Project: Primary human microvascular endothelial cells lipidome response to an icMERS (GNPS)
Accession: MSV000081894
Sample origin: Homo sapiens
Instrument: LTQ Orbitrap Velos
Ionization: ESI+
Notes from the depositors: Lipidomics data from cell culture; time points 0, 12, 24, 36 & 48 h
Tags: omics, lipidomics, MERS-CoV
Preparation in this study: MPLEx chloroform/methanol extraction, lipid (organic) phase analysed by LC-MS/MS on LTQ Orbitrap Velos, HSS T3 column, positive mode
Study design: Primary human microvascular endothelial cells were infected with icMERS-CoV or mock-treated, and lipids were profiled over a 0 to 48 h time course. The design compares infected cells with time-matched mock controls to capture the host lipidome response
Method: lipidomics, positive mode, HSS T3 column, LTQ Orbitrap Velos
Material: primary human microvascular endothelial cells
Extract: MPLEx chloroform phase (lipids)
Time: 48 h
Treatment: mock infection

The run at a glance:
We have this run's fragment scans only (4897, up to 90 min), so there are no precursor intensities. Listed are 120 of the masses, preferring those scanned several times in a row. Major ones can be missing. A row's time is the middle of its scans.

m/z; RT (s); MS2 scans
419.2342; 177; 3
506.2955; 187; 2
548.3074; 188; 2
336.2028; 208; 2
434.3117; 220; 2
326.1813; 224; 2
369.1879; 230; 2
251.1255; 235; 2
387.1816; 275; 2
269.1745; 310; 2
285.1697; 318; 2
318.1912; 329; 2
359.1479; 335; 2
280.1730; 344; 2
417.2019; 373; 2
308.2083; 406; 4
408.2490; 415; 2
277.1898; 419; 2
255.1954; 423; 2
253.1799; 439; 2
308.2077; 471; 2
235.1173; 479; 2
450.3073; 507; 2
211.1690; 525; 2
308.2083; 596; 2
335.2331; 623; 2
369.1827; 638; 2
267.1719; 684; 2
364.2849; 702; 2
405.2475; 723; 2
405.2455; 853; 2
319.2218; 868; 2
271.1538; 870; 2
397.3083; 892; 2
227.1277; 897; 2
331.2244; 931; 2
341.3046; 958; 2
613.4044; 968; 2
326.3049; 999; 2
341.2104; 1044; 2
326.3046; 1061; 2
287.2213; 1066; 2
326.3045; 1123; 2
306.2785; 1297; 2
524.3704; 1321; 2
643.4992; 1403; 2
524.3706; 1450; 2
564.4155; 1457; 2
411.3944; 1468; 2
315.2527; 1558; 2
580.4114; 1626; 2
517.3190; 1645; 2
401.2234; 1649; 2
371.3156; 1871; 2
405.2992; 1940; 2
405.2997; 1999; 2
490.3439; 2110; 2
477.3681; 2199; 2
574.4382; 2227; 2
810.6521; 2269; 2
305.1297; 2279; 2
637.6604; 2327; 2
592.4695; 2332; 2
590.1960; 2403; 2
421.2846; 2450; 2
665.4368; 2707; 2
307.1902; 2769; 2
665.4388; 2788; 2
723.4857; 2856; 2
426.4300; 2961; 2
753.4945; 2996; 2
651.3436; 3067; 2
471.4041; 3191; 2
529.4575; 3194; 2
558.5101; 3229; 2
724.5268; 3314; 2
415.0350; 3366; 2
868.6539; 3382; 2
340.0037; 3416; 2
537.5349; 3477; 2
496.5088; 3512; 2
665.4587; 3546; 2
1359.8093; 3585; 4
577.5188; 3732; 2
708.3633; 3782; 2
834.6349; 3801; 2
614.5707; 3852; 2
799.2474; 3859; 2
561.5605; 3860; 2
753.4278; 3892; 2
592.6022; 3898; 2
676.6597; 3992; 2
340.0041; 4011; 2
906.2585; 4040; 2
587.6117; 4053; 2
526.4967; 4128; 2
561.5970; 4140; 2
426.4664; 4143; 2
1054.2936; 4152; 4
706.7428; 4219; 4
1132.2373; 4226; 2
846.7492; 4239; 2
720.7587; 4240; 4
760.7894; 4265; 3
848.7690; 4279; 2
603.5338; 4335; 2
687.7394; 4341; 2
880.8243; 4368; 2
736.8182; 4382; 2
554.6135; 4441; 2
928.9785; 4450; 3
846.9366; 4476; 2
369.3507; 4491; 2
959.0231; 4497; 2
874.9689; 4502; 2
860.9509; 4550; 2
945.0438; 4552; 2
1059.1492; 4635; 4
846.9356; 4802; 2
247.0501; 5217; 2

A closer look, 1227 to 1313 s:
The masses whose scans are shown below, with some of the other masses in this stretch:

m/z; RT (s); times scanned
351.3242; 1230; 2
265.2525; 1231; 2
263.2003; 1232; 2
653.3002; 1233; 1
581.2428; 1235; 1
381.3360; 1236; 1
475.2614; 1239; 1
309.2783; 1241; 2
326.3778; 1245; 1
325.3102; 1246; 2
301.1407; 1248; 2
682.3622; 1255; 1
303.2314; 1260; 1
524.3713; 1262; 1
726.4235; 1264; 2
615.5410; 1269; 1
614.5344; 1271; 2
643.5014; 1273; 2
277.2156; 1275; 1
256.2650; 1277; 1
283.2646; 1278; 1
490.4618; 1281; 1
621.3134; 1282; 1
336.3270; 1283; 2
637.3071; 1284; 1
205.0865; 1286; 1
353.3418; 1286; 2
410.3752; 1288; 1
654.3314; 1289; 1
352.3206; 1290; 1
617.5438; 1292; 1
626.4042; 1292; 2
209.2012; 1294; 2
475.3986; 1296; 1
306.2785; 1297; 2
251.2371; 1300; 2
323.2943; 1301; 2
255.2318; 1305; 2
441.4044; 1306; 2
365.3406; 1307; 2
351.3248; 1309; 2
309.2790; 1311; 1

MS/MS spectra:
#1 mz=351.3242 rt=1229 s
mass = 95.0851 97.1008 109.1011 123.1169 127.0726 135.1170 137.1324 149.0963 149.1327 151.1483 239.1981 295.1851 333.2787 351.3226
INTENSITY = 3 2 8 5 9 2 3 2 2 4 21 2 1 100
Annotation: By mass alone: 151.1483 C11H19+, 137.1324 C10H17+, 123.1169 C9H15+, 109.1011 C8H13+, 95.0851 C7H11+. No formula scored well. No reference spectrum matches.

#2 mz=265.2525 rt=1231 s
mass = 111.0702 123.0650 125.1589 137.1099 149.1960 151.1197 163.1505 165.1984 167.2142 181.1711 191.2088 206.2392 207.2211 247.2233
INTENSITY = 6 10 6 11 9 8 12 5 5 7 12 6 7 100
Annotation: Ion formula C18H33O+; adduct and structure open. A better scan would help confirm this. Some main peaks are unassigned, so the spectrum may be mixed.

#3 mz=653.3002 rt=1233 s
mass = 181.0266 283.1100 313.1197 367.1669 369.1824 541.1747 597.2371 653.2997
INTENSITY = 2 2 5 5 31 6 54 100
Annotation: Mass differences fit C4H8 to 597.2371. Tentative composition C33H51O9P2+.

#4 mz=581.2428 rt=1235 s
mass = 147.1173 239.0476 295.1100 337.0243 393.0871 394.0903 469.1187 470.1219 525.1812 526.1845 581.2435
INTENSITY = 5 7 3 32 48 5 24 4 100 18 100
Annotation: Mass differences fit C4H8 to 525.1812. By mass alone: 147.1173 C11H15+. No formula scored well. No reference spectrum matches.

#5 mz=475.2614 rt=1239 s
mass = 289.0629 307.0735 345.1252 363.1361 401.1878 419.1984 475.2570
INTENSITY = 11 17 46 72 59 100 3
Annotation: Mass differences fit C4H8 to 419.1984. Formula candidates: C27H40O5P+, score 0.21. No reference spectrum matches.

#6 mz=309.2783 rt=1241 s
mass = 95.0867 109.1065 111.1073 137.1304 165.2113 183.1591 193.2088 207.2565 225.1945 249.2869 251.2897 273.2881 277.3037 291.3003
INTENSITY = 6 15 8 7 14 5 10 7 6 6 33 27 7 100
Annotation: Tentative composition C20H37O2+. Some main peaks are unassigned, so the spectrum may be mixed.

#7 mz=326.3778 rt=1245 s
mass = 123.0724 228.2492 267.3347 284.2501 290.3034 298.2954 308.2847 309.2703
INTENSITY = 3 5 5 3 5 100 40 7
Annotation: Tentative composition C22H48N+. A better scan would help confirm this.

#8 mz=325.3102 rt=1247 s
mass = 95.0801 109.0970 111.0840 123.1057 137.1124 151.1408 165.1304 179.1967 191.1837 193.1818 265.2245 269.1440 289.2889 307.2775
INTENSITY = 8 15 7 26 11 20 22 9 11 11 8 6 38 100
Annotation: Mass differences fit 2 H2O to 289.2889. Ion formula C21H41O2+; adduct and structure open. A better scan would help confirm this. Some main peaks are unassigned, so the spectrum may be mixed.

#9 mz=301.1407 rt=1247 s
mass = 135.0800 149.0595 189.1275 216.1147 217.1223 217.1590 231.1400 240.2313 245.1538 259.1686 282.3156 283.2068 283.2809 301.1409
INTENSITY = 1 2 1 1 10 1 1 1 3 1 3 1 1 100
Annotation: Tentative composition C16H22NaO4+. The call may need more than this one scan.
Structure candidates for C16H22O4 [M+Na]+, most likely first:
Dibutyl phthalate, CCCCOC(=O)c1ccccc1C(=O)OCCCC 14%
Diisobutyl phthalate, CC(C)COC(=O)c1ccccc1C(=O)OCC(C)C 3%
something else 83%

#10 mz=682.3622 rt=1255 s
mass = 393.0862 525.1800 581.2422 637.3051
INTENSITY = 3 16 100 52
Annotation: Mass differences fit C2H7N to 637.3051. Formula candidates: C31H56NO15+, score 0.49. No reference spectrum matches.

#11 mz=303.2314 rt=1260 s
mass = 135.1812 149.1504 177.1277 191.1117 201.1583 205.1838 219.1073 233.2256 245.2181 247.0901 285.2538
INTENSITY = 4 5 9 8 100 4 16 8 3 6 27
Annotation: Tentative composition C20H31O2+. A better scan would help confirm this. Some main peaks are unassigned, so the spectrum may be mixed.

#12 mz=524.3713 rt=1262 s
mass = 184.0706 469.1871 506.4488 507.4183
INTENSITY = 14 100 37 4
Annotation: Tentative composition C26H55NO7P+. A better scan would help confirm this. Some main peaks are unassigned, so the spectrum may be mixed.

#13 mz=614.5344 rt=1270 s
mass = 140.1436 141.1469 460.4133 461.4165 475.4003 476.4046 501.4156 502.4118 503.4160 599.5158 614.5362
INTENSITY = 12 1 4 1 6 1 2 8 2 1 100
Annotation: By mass alone: 140.1436 C9H18N+. Formula candidates: C36H72NO6+, score 0.87. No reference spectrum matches.

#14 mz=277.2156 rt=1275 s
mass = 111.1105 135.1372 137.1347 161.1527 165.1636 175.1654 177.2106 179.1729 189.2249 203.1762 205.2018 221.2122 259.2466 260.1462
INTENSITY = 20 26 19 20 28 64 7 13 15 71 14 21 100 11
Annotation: Ion formula C18H29O2+; adduct and structure open. A better scan would help confirm this. Some main peaks are unassigned, so the spectrum may be mixed.

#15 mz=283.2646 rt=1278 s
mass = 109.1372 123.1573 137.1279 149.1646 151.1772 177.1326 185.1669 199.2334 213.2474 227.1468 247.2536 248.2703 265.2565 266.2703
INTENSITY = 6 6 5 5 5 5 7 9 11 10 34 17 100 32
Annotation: Tentative composition C18H35O2+. A better scan would help confirm this. Some main peaks are unassigned, so the spectrum may be mixed.

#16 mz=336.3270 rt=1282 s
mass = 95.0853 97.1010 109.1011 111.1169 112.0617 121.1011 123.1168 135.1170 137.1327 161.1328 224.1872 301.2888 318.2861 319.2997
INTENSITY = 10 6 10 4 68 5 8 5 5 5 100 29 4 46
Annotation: Mass differences fit NH3 to 319.2997. Ion formula C22H42NO+; adduct and structure open.

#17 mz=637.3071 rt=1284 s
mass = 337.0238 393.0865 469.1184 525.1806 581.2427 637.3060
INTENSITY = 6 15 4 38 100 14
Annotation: Mass differences fit C4H8 to 581.2427. Formula candidates: C29H49O15+, score 0.75; C27H50NaO15+, score 0.19. The first would be C29H48O15 as [M+H]+. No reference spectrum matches.

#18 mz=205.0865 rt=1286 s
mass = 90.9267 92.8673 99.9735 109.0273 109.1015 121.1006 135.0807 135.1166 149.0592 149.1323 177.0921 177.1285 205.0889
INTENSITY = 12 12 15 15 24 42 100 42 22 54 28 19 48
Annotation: Mass differences fit CO to 177.0921. Tentative composition C12H13O3+.

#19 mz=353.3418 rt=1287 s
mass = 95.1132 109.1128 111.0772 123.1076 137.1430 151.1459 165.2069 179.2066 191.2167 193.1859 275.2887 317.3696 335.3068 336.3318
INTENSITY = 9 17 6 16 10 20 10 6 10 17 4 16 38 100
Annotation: Ion formula C23H45O2+; adduct and structure open. A better scan would help confirm this. Some main peaks are unassigned, so the spectrum may be mixed.

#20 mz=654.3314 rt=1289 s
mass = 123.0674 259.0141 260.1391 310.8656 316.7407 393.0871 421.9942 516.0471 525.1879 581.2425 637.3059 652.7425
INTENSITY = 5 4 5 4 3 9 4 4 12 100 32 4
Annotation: Mass differences fit NH3 to 637.3059. Tentative composition C33H54NO8P2+.
Structure candidates for C33H50O8P2 [M+NH4]+, most likely first:
CC(C)(C)c1ccc(OP2(=O)OCC3(CO2)COP(=O)(Oc2ccc(C(C)(C)C)cc2C(C)(C)C)OC3)c(C(C)(C)C)c1 33%
something else 67%

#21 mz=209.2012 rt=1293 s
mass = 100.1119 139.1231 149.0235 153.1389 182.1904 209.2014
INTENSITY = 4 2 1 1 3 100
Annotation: Mass differences fit HCN to 182.1904, C4H8 to 153.1389. Likely formula C13H24N2 ([M+H]+, ion C13H25N2+).

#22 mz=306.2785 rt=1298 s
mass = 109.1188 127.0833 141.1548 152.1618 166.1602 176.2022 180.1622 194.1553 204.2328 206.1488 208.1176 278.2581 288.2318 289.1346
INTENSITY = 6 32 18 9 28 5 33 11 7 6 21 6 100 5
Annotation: Ion formula C20H36NO+; adduct and structure open. A better scan would help confirm this. Some main peaks are unassigned, so the spectrum may be mixed.

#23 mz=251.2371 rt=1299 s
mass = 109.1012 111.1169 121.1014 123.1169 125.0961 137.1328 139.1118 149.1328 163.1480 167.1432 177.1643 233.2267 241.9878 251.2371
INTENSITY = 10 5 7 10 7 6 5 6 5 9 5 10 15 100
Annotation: Mass differences fit H2O to 233.2267. Ion formula C17H31O+; adduct and structure open.

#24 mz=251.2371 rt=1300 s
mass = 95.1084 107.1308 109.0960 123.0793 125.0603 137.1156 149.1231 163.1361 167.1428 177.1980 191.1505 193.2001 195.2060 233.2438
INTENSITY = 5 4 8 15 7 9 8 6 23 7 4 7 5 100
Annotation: Ion formula C17H31O+; adduct and structure open. A better scan would help confirm this. Some main peaks are unassigned, so the spectrum may be mixed.

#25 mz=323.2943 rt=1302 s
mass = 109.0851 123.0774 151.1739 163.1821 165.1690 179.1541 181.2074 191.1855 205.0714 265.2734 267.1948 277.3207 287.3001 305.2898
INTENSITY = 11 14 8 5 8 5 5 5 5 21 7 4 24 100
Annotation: Tentative composition C21H39O2+. A better scan would help confirm this. Some main peaks are unassigned, so the spectrum may be mixed.

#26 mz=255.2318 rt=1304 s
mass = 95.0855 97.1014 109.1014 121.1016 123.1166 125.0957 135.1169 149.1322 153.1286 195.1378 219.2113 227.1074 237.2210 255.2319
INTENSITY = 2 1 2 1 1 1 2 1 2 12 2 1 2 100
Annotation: Mass differences fit H2O to 237.2210, 2 H2O to 219.2113. Ion formula C16H31O2+; adduct and structure open.

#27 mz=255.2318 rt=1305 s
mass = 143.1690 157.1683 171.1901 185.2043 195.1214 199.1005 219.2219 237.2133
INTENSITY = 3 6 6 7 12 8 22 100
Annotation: Ion formula C16H31O2+; adduct and structure open. A better scan would help confirm this. Some main peaks are unassigned, so the spectrum may be mixed.

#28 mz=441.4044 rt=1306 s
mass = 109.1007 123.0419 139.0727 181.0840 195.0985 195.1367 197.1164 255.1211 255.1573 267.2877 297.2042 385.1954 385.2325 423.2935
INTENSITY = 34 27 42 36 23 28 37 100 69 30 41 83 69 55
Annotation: By mass alone: 109.1007 C8H13+. No formula scored well. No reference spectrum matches.

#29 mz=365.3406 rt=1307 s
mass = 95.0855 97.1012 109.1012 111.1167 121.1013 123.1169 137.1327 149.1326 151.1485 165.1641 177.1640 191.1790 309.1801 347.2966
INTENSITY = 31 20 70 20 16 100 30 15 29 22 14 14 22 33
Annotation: Likely formula C24H44O2 ([M+H]+, ion C24H45O2+).

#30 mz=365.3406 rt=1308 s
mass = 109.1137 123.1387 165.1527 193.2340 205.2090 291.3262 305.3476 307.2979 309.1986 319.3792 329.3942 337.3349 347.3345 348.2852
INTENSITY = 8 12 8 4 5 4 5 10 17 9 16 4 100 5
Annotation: Ion formula C24H45O2+; adduct and structure open. A better scan would help confirm this.

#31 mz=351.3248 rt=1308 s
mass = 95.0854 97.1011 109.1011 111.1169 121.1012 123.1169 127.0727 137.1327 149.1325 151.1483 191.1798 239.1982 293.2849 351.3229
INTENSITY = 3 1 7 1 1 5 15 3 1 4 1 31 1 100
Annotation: By mass alone: 151.1483 C11H19+, 137.1327 C10H17+, 123.1169 C9H15+, 109.1011 C8H13+, 95.0854 C7H11+. No formula scored well. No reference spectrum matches.

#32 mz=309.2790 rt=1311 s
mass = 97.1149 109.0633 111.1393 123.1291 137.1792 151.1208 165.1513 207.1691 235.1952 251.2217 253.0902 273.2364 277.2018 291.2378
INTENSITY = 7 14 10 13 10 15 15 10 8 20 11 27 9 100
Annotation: Ion formula C20H37O2+; adduct and structure open. A better scan would help confirm this. Some main peaks are unassigned, so the spectrum may be mixed.

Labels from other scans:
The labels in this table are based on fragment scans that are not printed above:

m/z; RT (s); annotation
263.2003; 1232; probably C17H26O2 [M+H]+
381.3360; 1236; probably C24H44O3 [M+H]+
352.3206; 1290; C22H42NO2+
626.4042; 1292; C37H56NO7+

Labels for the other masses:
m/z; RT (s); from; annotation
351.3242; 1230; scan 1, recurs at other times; unknown (perhaps background, or a peak's tail)
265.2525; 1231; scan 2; probably C18H33O+ (the spectrum may be mixed)
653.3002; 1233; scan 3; tentatively C33H51O9P2+
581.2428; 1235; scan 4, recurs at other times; unknown (perhaps background, or a peak's tail)
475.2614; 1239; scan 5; unknown
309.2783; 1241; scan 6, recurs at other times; tentatively C20H37O2+ (the spectrum may be mixed) (perhaps background, or a peak's tail)
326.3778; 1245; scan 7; tentatively C22H48N+
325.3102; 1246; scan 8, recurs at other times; probably C21H41O2+ (the spectrum may be mixed) (perhaps background, or a peak's tail)
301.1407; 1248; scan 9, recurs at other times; tentatively C16H22NaO4+ (perhaps background, or a peak's tail)
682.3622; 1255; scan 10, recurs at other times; unknown (perhaps background, or a peak's tail)
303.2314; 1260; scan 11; tentatively C20H31O2+ (the spectrum may be mixed)
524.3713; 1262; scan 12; tentatively C26H55NO7P+ (the spectrum may be mixed)
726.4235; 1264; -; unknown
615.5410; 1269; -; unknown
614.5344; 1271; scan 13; unknown
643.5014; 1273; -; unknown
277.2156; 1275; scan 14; probably C18H29O2+ (the spectrum may be mixed)
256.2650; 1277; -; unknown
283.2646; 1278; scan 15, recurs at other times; tentatively C18H35O2+ (the spectrum may be mixed) (perhaps background, or a peak's tail)
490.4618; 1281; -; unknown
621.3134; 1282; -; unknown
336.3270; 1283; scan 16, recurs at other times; probably C22H42NO+ (perhaps background, or a peak's tail)
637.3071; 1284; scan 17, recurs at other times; unknown (perhaps background, or a peak's tail)
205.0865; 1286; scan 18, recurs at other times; tentatively C12H13O3+ (perhaps background, or a peak's tail)
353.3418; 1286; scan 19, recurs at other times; probably C23H45O2+ (the spectrum may be mixed) (perhaps background, or a peak's tail)
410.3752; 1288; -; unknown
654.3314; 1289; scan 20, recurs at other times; tentatively C33H54NO8P2+ (perhaps background, or a peak's tail)
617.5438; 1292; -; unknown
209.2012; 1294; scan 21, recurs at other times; probably C13H24N2 [M+H]+ (perhaps background, or a peak's tail)
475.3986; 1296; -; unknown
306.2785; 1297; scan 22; probably C20H36NO+ (the spectrum may be mixed)
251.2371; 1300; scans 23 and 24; C17H31O+
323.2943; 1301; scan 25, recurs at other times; tentatively C21H39O2+ (the spectrum may be mixed) (perhaps background, or a peak's tail)
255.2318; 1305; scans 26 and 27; probably C16H31O2+
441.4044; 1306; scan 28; unknown
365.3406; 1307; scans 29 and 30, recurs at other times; probably C24H44O2 [M+H]+ (perhaps background, or a peak's tail)
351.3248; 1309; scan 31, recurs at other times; unknown (perhaps background, or a peak's tail)
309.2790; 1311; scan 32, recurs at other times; probably C20H37O2+ (the spectrum may be mixed) (perhaps background, or a peak's tail)